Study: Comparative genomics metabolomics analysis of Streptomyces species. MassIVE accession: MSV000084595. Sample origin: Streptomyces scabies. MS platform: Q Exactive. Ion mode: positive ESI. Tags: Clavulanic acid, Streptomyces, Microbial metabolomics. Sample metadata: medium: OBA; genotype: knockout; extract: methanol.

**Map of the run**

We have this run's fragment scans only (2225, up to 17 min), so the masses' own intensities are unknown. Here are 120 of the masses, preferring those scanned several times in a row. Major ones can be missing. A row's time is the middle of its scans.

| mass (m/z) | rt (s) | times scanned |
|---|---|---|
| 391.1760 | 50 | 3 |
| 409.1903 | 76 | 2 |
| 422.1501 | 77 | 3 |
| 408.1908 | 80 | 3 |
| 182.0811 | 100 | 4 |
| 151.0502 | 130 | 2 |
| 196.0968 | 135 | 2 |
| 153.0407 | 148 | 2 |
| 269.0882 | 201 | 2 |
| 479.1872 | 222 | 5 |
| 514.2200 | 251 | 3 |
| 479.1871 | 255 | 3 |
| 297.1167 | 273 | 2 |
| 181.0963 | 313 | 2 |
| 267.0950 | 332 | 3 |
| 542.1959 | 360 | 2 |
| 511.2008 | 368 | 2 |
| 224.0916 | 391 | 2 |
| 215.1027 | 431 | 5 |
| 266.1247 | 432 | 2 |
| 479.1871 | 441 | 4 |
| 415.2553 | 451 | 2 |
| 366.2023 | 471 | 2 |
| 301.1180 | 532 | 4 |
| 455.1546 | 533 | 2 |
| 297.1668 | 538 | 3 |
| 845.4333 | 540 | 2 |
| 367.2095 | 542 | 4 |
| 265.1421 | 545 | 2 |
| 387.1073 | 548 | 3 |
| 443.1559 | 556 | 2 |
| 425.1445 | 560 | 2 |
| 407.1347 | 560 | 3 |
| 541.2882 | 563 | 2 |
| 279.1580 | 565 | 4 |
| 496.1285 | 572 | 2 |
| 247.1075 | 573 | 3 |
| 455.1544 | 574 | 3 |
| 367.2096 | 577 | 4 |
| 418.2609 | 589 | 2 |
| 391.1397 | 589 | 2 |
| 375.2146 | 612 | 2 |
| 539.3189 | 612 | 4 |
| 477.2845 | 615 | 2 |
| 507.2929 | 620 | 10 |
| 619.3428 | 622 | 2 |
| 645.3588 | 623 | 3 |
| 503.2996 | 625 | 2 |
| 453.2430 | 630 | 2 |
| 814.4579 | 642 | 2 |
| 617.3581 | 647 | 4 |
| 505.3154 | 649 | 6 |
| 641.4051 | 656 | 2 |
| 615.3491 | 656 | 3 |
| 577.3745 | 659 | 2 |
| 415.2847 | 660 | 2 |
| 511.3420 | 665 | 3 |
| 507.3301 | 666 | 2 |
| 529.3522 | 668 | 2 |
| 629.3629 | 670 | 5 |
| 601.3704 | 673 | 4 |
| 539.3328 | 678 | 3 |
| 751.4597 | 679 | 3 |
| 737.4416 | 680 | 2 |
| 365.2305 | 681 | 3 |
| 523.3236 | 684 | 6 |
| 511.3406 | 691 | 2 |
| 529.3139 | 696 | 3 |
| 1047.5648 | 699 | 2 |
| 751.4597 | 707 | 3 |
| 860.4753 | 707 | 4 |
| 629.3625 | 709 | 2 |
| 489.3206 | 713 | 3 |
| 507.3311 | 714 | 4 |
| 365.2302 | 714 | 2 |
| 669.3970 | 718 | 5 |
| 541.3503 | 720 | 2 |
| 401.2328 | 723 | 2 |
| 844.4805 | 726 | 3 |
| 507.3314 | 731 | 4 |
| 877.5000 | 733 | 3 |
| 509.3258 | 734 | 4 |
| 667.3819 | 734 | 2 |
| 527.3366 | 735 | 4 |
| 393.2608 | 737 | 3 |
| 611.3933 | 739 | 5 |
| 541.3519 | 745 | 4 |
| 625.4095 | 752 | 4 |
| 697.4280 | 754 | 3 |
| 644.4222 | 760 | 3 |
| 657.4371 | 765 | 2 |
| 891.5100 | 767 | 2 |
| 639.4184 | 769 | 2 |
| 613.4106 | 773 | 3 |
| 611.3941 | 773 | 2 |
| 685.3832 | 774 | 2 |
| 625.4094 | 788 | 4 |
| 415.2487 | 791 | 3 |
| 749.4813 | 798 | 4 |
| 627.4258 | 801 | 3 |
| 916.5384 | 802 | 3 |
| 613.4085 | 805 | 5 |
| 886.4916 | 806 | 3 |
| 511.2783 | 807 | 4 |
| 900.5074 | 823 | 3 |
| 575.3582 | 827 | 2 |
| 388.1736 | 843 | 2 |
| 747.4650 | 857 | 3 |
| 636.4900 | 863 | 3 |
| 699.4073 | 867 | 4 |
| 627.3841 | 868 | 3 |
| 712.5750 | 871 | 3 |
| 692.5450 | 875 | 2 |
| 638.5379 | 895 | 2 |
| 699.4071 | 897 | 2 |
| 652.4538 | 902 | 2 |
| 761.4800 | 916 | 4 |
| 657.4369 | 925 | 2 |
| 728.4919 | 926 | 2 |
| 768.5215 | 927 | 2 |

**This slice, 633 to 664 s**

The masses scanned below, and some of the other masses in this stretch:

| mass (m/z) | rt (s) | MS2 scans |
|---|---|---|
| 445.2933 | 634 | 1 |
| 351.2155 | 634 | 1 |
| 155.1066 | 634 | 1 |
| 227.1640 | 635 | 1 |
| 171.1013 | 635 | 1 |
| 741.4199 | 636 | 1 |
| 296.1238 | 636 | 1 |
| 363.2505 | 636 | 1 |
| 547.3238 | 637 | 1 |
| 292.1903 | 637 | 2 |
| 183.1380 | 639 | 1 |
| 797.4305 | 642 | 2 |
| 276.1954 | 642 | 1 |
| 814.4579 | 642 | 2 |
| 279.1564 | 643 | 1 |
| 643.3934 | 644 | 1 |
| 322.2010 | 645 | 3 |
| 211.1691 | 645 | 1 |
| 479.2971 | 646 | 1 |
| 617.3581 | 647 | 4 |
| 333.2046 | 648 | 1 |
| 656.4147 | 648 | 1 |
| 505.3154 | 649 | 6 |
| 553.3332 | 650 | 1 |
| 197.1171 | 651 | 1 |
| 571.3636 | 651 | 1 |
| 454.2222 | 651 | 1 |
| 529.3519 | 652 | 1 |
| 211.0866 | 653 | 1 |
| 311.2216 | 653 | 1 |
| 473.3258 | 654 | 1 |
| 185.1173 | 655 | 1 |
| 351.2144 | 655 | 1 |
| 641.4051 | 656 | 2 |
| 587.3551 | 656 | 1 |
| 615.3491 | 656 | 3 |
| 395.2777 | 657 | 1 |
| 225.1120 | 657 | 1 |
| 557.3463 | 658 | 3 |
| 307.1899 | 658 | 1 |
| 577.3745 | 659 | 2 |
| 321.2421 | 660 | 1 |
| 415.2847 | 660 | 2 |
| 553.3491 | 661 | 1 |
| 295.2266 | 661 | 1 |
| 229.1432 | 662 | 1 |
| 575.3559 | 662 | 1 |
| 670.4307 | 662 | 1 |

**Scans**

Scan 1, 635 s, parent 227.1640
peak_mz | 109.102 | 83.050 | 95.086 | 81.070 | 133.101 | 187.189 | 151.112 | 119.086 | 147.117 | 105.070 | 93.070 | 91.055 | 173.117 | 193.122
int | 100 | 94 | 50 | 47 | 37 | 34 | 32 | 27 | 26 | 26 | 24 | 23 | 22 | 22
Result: C13H23O3+; most likely C13H22O3 as [M+H]+. No structure assigned. Estimated probability 0.78.
Peaks:
- m/z 81.070 C6H9+
- m/z 83.050 C5H7O+
- m/z 91.055 C7H7+
- m/z 93.070 C7H9+
- m/z 95.086 C7H11+
- m/z 105.070 C8H9+
- m/z 109.102 C8H13+
- m/z 119.086 C9H11+
- m/z 133.101 C10H13+
- m/z 147.117 C11H15+
- m/z 151.112 C10H15O+ loss of C3H8O2
- m/z 173.117 C9H17O3+ loss of C4H6
- m/z 193.122 C12H17O2+

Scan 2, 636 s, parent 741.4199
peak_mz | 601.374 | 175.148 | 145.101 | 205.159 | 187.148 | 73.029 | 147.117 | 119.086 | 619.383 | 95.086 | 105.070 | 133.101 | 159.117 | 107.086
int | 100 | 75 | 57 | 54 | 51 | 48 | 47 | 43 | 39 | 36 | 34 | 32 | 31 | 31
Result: Fragments with one fitting formula: 159.117 C12H15+, 147.117 C11H15+, 145.101 C11H13+, 133.101 C10H13+, 119.086 C9H11+, 107.086 C8H11+, 105.070 C8H9+, 95.086 C7H11+. No confident formula. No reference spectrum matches.

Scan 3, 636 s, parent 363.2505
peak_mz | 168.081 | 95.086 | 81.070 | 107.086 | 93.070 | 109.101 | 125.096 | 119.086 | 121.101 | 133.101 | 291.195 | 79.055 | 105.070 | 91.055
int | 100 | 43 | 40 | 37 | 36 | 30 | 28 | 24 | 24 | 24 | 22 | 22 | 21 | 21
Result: Fragments with one fitting formula: 133.101 C10H13+, 125.096 C8H13O+, 121.101 C9H13+, 119.086 C9H11+, 109.101 C8H13+, 107.086 C8H11+, 105.070 C8H9+, 95.086 C7H11+, 93.070 C7H9+, 91.055 C7H7+, 81.070 C6H9+, 79.055 C6H7+. Often a marker: 91.055 (benzyl or tropylium); isomers are possible. No confident formula. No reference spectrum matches.

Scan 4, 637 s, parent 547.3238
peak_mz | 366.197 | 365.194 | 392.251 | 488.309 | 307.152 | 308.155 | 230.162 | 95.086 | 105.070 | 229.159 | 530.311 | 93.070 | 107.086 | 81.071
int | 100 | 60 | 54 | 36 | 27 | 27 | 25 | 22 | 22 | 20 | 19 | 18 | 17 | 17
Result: Tentative composition C29H48NaO8+. Estimated probability 0.70.
Peaks:
- m/z 81.071 C6H9+
- m/z 93.070 C7H9+
- m/z 95.086 C7H11+
- m/z 105.070 C8H9+
- m/z 107.086 C8H11+
- m/z 229.159 C16H21O+
- m/z 307.152 C15H24NaO5+
- m/z 365.194 C18H30NaO6+

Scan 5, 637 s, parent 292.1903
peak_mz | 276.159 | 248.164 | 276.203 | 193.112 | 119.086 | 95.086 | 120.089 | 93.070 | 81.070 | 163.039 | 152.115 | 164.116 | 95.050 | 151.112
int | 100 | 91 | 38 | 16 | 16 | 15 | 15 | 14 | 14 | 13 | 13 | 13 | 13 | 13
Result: C17H26NO3+; most likely C17H25NO3 as [M+H]+. No structure assigned. Estimated probability 0.86.
Peaks:
- m/z 81.070 C6H9+
- m/z 93.070 C7H9+
- m/z 95.050 C6H7O+
- m/z 95.086 C7H11+
- m/z 119.086 C9H11+
- m/z 151.112 C10H15O+
- m/z 163.039 C9H7O3+
- m/z 248.164 C15H22NO2+ loss of C2H4O
- m/z 276.159 C16H22NO3+ loss of CH4

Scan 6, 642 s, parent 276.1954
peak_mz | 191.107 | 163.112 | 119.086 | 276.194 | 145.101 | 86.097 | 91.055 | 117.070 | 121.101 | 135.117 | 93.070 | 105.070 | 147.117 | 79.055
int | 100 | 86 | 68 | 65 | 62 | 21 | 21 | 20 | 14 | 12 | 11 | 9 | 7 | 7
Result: Ranked ion formulas (unconfirmed): C17H26NO2+ 0.87. If C17H26NO2+: assigned product ions: 191.107 C12H15O2+, 163.112 C11H15O+, 147.117 C11H15+, 145.101 C11H13+, 135.117 C10H15+, 121.101 C9H13+, 119.086 C9H11+, 117.070 C9H9+, 105.070 C8H9+, 93.070 C7H9+, 91.055 C7H7+, 86.097 C5H12N+, 79.055 C6H7+. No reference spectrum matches.

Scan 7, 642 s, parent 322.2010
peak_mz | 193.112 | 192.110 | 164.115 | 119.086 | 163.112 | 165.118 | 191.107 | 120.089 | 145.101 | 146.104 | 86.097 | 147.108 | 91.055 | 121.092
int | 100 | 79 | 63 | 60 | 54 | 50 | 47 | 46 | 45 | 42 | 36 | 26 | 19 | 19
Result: Composition C18H28NO4+; not identified further. Some main peaks are unassigned, so the spectrum may be mixed.

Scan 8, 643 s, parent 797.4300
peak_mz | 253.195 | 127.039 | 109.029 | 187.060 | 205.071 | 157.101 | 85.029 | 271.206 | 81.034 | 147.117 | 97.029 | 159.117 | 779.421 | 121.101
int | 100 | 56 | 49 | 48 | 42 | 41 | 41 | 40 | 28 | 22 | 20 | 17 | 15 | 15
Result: C41H65O15+; most likely C41H64O15 as [M+H]+. No structure assigned. Estimated probability 0.76.
Peaks:
- m/z 81.034 C5H5O+
- m/z 85.029 C4H5O2+
- m/z 97.029 C5H5O2+
- m/z 109.029 C6H5O2+
- m/z 121.101 C9H13+
- m/z 127.039 C6H7O3+
- m/z 147.117 C11H15+
- m/z 157.101 C12H13+
- m/z 159.117 C12H15+
- m/z 187.060 C8H11O5+
- m/z 205.071 C8H13O6+
- m/z 253.195 C19H25+
- m/z 271.206 C19H27O+
- m/z 779.421 C41H63O14+ loss of H2O

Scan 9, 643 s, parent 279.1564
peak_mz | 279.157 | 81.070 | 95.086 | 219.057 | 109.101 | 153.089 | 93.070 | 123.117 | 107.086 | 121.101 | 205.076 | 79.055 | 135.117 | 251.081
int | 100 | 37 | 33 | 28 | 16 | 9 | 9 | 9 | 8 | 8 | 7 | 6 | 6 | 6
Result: C14H24NaO4+; most likely C14H24O4 as [M+Na]+. No structure assigned. Estimated probability 0.90.
Peaks:
- m/z 79.055 C6H7+
- m/z 81.070 C6H9+
- m/z 93.070 C7H9+
- m/z 95.086 C7H11+
- m/z 107.086 C8H11+
- m/z 109.101 C8H13+
- m/z 121.101 C9H13+
- m/z 123.117 C9H15+
- m/z 135.117 C10H15+
- m/z 153.089 C7H14NaO2+
- m/z 279.157 precursor

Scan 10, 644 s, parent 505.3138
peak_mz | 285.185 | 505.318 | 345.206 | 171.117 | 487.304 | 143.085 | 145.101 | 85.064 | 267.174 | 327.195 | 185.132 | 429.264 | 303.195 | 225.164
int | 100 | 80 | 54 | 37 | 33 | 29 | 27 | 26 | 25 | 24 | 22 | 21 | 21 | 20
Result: Tentative composition C29H45O7+. A better scan would help confirm this. Estimated probability 0.59.
Peaks:
- m/z 85.064 C5H9O+
- m/z 143.085 C11H11+
- m/z 145.101 C11H13+
- m/z 171.117 C13H15+
- m/z 185.132 C14H17+
- m/z 225.164 C17H21+
- m/z 267.174 C19H23O+
- m/z 285.185 C19H25O2+
- m/z 303.195 C19H27O3+
- m/z 327.195 C21H27O3+
- m/z 345.206 C21H29O4+
- m/z 429.264 C26H37O5+ loss of C3H8O2
- m/z 505.318 precursor

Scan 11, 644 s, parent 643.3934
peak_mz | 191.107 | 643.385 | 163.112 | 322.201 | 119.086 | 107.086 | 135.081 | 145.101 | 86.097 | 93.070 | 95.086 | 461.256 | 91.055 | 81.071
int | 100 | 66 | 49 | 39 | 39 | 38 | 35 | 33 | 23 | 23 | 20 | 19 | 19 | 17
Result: Fragments with one fitting formula: 163.112 C11H15O+, 145.101 C11H13+, 135.081 C9H11O+, 119.086 C9H11+, 107.086 C8H11+, 95.086 C7H11+, 93.070 C7H9+, 91.055 C7H7+. Often a marker: 91.055 (benzyl or tropylium); isomers are possible. No confident formula. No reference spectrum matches.

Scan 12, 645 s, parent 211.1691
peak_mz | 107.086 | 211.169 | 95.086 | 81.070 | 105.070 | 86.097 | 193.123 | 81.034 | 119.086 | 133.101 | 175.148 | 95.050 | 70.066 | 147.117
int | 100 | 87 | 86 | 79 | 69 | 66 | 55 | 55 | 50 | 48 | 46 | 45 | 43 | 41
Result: Mass differences fit 2 H2O to 175.148. Fragments with one fitting formula: 107.086 C8H11+, 95.086 C7H11+, 95.050 C6H7O+, 81.070 C6H9+, 81.034 C5H5O+. No confident formula. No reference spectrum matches.

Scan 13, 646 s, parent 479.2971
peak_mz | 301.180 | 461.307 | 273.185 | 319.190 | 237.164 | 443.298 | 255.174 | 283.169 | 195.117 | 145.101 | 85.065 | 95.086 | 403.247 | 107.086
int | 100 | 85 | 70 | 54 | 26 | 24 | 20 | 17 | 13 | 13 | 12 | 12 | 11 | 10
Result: Fragments with one fitting formula: 145.101 C11H13+, 107.086 C8H11+, 95.086 C7H11+, 85.065 C5H9O+. No confident formula. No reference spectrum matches.

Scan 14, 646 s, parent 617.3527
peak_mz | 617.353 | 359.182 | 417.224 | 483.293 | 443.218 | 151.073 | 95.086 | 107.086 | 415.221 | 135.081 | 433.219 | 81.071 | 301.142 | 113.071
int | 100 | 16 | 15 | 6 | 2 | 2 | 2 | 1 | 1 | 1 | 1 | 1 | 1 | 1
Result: Fragments with one fitting formula: 135.081 C9H11O+, 113.071 C5H9N2O+, 107.086 C8H11+, 95.086 C7H11+. No confident formula. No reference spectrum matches.

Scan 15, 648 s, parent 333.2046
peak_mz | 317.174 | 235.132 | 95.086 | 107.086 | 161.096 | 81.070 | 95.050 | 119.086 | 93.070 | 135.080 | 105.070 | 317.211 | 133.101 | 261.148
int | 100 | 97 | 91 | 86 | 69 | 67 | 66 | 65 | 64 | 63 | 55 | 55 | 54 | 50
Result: Fragments with one fitting formula: 161.096 C11H13O+, 135.080 C9H11O+, 133.101 C10H13+, 119.086 C9H11+, 107.086 C8H11+, 105.070 C8H9+, 95.086 C7H11+, 95.050 C6H7O+, 93.070 C7H9+, 81.070 C6H9+. No confident formula. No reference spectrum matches.

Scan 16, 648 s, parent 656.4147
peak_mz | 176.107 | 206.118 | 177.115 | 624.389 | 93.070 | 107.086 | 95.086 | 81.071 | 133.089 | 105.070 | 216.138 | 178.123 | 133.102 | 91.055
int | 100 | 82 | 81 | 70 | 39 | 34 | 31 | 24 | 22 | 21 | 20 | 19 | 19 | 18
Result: Tentative composition C38H58NO8+. Estimated probability 0.63.
Peaks:
- m/z 81.071 C6H9+
- m/z 91.055 C7H7+
- m/z 93.070 C7H9+
- m/z 95.086 C7H11+
- m/z 105.070 C8H9+
- m/z 107.086 C8H11+
- m/z 133.089 C9H11N+•
- m/z 133.102 C10H13+
- m/z 176.107 C11H14NO+
- m/z 178.123 C11H16NO+
- m/z 206.118 C12H16NO2+
- m/z 216.138 C14H18NO+
- m/z 624.389 C37H54NO7+ loss of CH4O

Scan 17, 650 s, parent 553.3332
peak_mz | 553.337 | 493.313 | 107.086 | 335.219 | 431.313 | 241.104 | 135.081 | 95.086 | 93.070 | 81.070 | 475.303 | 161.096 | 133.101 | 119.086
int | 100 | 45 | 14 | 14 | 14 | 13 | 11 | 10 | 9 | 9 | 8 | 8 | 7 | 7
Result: Mass differences fit C2H4O2 to 493.313. Fragments with one fitting formula: 161.096 C11H13O+, 135.081 C9H11O+, 133.101 C10H13+, 119.086 C9H11+, 107.086 C8H11+, 95.086 C7H11+, 93.070 C7H9+, 81.070 C6H9+. Ranked ion formulas (unconfirmed): C28H50NaO9+ 0.12. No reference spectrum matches.

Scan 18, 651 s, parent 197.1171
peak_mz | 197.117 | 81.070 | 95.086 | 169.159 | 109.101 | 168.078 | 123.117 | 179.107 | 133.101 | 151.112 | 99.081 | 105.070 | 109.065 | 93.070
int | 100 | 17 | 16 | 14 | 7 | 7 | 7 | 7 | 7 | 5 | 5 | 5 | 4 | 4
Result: Mass differences fit H2O to 179.107, CH2O2 to 151.112, CH2O2 + H2O to 133.101, C2H2O3 to 123.117. Fragments with one fitting formula: 151.112 C10H15O+, 133.101 C10H13+, 123.117 C9H15+, 109.101 C8H13+, 109.065 C7H9O+, 105.070 C8H9+, 99.081 C6H11O+, 95.086 C7H11+, 93.070 C7H9+, 81.070 C6H9+. No confident formula. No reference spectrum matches.

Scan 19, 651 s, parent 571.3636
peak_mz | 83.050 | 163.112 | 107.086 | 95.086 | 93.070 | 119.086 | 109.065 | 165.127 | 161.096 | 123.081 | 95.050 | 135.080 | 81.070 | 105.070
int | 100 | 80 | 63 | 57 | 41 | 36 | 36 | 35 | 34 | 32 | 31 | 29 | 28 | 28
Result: C34H51O7+; most likely C34H50O7 as [M+H]+. No structure assigned. Estimated probability 0.99.
Structure candidates for C34H50O7 [M+H]+, most likely first:
- 0.19 carbenoxolone, CC1(C(=O)O)CCC2(C)CCC3(C)C(=CC(=O)C4C5(C)CCC(OC(=O)CCC(=O)O)C(C)(C)C5CCC43C)C2C1
- 0.81 none of these
Peaks:
- m/z 81.070 C6H9+
- m/z 83.050 C5H7O+
- m/z 93.070 C7H9+
- m/z 95.050 C6H7O+
- m/z 95.086 C7H11+
- m/z 105.070 C8H9+
- m/z 107.086 C8H11+
- m/z 109.065 C7H9O+
- m/z 119.086 C9H11+
- m/z 123.081 C8H11O+
- m/z 135.080 C9H11O+
- m/z 161.096 C11H13O+
- m/z 163.112 C11H15O+
- m/z 165.127 C11H17O+

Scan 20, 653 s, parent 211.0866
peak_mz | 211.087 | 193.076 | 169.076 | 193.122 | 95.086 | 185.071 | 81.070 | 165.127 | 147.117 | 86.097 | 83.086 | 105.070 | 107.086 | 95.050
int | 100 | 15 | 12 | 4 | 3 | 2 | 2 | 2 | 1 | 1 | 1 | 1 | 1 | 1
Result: [M+H]+ of C13H10N2O; probably 1-acetyl beta carboline, CC(=O)c1nccc2c1[nH]c1ccccc12 or a near isomer. Estimated probability 0.78.
Structure candidates for C13H10N2O [M+H]+, most likely first:
- 0.46 1-acetyl beta carboline, CC(=O)c1nccc2c1[nH]c1ccccc12
- 0.06 1-(9H-pyrido[3,4-b]indol-4-yl)ethanone, CC(=O)c1cncc2[nH]c3ccccc3c12
- 0.04 1-(3H-benzo[e]benzimidazol-2-yl)ethanone, CC(=O)c1nc2c(ccc3ccccc32)[nH]1
- 0.44 none of these
Peaks:
- m/z 95.050 C6H7O+
- m/z 169.076 C11H9N2+ loss of C2H2O
- m/z 185.071 C11H9N2O+ loss of C2H2
- m/z 193.076 C13H9N2+ loss of H2O
- m/z 211.087 precursor

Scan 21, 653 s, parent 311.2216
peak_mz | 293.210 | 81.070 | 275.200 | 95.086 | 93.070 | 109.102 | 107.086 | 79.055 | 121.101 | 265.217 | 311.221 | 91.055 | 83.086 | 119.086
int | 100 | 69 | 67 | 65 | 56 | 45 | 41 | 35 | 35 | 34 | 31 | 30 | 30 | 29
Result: Composition C18H31O4+; not identified further. Estimated probability 1.00.
Peaks:
- m/z 79.055 C6H7+
- m/z 81.070 C6H9+
- m/z 83.086 C6H11+
- m/z 91.055 C7H7+
- m/z 93.070 C7H9+
- m/z 95.086 C7H11+
- m/z 107.086 C8H11+
- m/z 109.102 C8H13+
- m/z 119.086 C9H11+
- m/z 121.101 C9H13+
- m/z 265.217 C17H29O2+ loss of CH2O2
- m/z 275.200 C18H27O2+ loss of 2 H2O
- m/z 311.221 precursor

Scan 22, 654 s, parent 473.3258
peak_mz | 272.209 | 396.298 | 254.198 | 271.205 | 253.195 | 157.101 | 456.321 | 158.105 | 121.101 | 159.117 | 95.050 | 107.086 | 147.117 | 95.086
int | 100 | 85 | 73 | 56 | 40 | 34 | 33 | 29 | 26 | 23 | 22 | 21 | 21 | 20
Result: C29H45O5+; most likely C29H44O5 as [M+H]+. No structure assigned. Estimated probability 0.79.
Structure candidates for C29H44O5 [M+H]+, most likely first:
- 0.15 CC(=O)OC1CCC2(C)C(=CCC3C2CCC2(C)C3CC3OC4(CC(C)CO4)C(O)C(C)C32)C1
- 0.85 none of these
Peaks:
- m/z 95.050 C6H7O+
- m/z 95.086 C7H11+
- m/z 107.086 C8H11+
- m/z 121.101 C9H13+
- m/z 147.117 C11H15+
- m/z 157.101 C12H13+
- m/z 159.117 C12H15+
- m/z 253.195 C19H25+
- m/z 271.205 C19H27O+

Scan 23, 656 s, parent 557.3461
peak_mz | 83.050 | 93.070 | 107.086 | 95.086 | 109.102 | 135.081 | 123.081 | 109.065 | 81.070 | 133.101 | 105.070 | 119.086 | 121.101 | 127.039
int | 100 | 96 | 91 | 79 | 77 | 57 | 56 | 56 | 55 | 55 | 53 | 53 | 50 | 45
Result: Level 3: related to the [M+H]+ ion of Alisol C monoacetate, CC(=O)OC(CC(C)C1=C2CC(O)C3C4(C)CCC(=O)C(C)(C)C4CCC3(C)C2(C)CC1=O)C1OC1(C)C, with +CO (+27.9949 Da). Likely C33H48O7, observed as [M+H]+. The scaffold is a hypothesis.
Peaks:
- m/z 81.070 C6H9+
- m/z 83.050 C5H7O+
- m/z 93.070 C7H9+
- m/z 95.086 C7H11+
- m/z 105.070 C8H9+
- m/z 107.086 C8H11+
- m/z 109.065 C7H9O+
- m/z 109.102 C8H13+
- m/z 119.086 C9H11+
- m/z 121.101 C9H13+
- m/z 123.081 C8H11O+
- m/z 127.039 C6H7O3+
- m/z 133.101 C10H13+
- m/z 135.081 C9H11O+

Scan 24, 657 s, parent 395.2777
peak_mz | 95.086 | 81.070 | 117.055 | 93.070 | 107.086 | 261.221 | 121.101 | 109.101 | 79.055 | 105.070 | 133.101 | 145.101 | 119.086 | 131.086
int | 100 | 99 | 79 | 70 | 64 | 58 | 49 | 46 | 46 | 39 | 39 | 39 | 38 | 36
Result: C23H39O5+; most likely C23H38O5 as [M+H]+. No structure assigned. Estimated probability 0.89.
Peaks:
- m/z 79.055 C6H7+
- m/z 81.070 C6H9+
- m/z 93.070 C7H9+
- m/z 95.086 C7H11+
- m/z 105.070 C8H9+
- m/z 107.086 C8H11+
- m/z 109.101 C8H13+
- m/z 117.055 C5H9O3+
- m/z 119.086 C9H11+
- m/z 121.101 C9H13+
- m/z 131.086 C10H11+
- m/z 133.101 C10H13+
- m/z 145.101 C11H13+
- m/z 261.221 C18H29O+

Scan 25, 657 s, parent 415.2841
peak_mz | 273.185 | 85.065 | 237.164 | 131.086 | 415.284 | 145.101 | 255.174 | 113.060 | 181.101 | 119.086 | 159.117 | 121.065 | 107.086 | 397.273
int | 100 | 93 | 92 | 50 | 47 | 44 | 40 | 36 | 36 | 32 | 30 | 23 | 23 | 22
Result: Composition C26H39O4+; not identified further. Estimated probability 1.00.
Peaks:
- m/z 85.065 C5H9O+
- m/z 107.086 C8H11+
- m/z 113.060 C6H9O2+
- m/z 119.086 C9H11+
- m/z 121.065 C8H9O+
- m/z 131.086 C10H11+
- m/z 145.101 C11H13+
- m/z 159.117 C12H15+
- m/z 181.101 C14H13+
- m/z 237.164 C18H21+
- m/z 255.174 C18H23O+
- m/z 273.185 C18H25O2+
- m/z 415.284 precursor

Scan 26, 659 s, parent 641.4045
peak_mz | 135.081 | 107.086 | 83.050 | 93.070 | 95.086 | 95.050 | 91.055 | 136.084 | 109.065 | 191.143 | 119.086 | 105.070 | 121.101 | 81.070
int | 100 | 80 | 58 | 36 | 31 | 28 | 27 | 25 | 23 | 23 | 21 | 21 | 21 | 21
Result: Ion C38H57O8+; neutral C38H56O8, RDBE 11; structure open.
Peaks:
- m/z 81.070 C6H9+
- m/z 83.050 C5H7O+
- m/z 91.055 C7H7+
- m/z 93.070 C7H9+
- m/z 95.050 C6H7O+
- m/z 95.086 C7H11+
- m/z 105.070 C8H9+
- m/z 107.086 C8H11+
- m/z 109.065 C7H9O+
- m/z 119.086 C9H11+
- m/z 121.101 C9H13+
- m/z 135.081 C9H11O+
- m/z 191.143 C13H19O+

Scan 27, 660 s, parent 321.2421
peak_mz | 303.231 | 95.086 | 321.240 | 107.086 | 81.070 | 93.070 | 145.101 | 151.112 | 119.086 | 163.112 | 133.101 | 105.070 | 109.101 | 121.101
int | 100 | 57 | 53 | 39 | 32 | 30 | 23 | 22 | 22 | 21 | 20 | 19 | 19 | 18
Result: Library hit: 6-Oxocativic acid; C20H32O3; [M+H]+; C1CC(C)(C)C2C(=O)C=C(C)C(CCC(C)CC(=O)O)C2(C)C1. Alternative with the same formula: CC1=C(CCC(C)CC(=O)O)C2(C)CCCC(C)(C)C2C(=O)C1.
Peaks:
- m/z 81.070 C6H9+
- m/z 93.070 C7H9+
- m/z 95.086 C7H11+
- m/z 105.070 C8H9+
- m/z 107.086 C8H11+
- m/z 109.101 C8H13+
- m/z 119.086 C9H11+
- m/z 121.101 C9H13+
- m/z 133.101 C10H13+
- m/z 145.101 C11H13+
- m/z 151.112 C10H15O+
- m/z 163.112 C11H15O+
- m/z 303.231 C20H31O2+ loss of H2O
- m/z 321.240 precursor

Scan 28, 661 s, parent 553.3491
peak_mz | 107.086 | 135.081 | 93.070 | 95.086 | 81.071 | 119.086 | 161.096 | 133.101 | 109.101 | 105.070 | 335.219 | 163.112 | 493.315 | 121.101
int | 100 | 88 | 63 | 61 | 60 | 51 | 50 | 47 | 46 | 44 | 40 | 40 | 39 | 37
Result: Fragments with one fitting formula: 163.112 C11H15O+, 135.081 C9H11O+, 133.101 C10H13+, 121.101 C9H13+, 119.086 C9H11+, 109.101 C8H13+, 107.086 C8H11+, 105.070 C8H9+, 95.086 C7H11+, 93.070 C7H9+. Ranked ion formulas (unconfirmed): C27H54O9P+ 0.44; C32H50NaO6+ 0.08. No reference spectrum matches.

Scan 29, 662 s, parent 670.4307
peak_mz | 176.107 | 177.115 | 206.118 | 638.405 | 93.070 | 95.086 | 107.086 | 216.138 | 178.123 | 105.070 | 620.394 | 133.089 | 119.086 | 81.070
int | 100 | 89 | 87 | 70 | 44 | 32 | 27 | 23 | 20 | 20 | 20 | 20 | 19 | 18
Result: Tentative composition C39H60NO8+. Estimated probability 0.76.
Peaks:
- m/z 81.070 C6H9+
- m/z 93.070 C7H9+
- m/z 95.086 C7H11+
- m/z 105.070 C8H9+
- m/z 107.086 C8H11+
- m/z 119.086 C9H11+
- m/z 176.107 C11H14NO+
- m/z 178.123 C11H16NO+
- m/z 206.118 C12H16NO2+
- m/z 216.138 C14H18NO+
- m/z 620.394 C38H54NO6+
- m/z 638.405 C38H56NO7+ loss of CH4O

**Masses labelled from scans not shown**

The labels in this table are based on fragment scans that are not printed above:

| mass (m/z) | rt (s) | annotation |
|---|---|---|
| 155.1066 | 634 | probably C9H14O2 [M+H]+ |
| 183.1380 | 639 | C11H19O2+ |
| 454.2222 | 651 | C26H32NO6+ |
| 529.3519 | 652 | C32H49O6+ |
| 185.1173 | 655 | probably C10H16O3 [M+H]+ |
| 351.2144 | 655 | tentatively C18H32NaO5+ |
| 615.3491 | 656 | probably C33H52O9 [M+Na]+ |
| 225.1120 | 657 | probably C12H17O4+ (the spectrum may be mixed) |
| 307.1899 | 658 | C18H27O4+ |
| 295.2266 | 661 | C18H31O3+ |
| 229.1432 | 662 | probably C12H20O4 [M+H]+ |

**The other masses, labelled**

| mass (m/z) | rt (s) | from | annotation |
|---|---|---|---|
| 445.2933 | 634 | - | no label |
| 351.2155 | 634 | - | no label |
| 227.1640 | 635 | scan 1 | probably C13H22O3 [M+H]+ |
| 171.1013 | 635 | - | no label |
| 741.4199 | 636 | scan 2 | no label |
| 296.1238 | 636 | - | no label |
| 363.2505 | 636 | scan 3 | no label |
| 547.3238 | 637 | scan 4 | tentatively C29H48NaO8+ |
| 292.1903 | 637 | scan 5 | probably C17H25NO3 [M+H]+ |
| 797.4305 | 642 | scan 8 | probably C41H64O15 [M+H]+ |
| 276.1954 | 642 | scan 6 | no label |
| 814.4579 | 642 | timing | probably [M+NH4]+ of the molecule that gives 797.4305 (C41H64O15) |
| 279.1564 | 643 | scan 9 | probably C14H24O4 [M+Na]+ |
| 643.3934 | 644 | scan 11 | no label |
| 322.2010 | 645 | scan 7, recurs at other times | probably C18H28NO4+ (the spectrum may be mixed) (perhaps background, or a peak's tail) |
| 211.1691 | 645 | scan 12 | no label |
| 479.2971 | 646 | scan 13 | no label |
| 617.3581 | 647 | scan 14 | no label |
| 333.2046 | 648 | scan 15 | no label |
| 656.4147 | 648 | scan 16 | tentatively C38H58NO8+ |
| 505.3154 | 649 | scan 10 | tentatively C29H45O7+ |
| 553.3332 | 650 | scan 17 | no label |
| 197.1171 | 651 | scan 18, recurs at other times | no label (perhaps background, or a peak's tail) |
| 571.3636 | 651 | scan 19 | probably C34H50O7 [M+H]+ |
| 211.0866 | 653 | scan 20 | likely 1-acetyl beta carboline or an isomer, C13H10N2O [M+H]+ |
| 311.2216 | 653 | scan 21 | C18H31O4+ |
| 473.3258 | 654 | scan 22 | probably C29H44O5 [M+H]+ |
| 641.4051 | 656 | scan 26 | C38H57O8+ |
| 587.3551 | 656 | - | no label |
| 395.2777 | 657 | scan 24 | probably C23H38O5 [M+H]+ |
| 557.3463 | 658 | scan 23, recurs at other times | probably C33H48O7 [M+H]+ (perhaps background, or a peak's tail) |
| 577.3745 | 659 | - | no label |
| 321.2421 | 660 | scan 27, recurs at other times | putatively 6-Oxocativic acid or an isomer, C20H32O3 [M+H]+ (perhaps background, or a peak's tail) |
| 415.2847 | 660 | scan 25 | C26H39O4+ |
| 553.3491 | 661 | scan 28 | no label |
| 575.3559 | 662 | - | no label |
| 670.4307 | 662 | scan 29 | tentatively C39H60NO8+ |

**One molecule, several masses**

- At 642 s, 2 masses probably come from one molecule, C41H64O15: 797.4305 [M+H]+ and 814.4579 [M+NH4]+.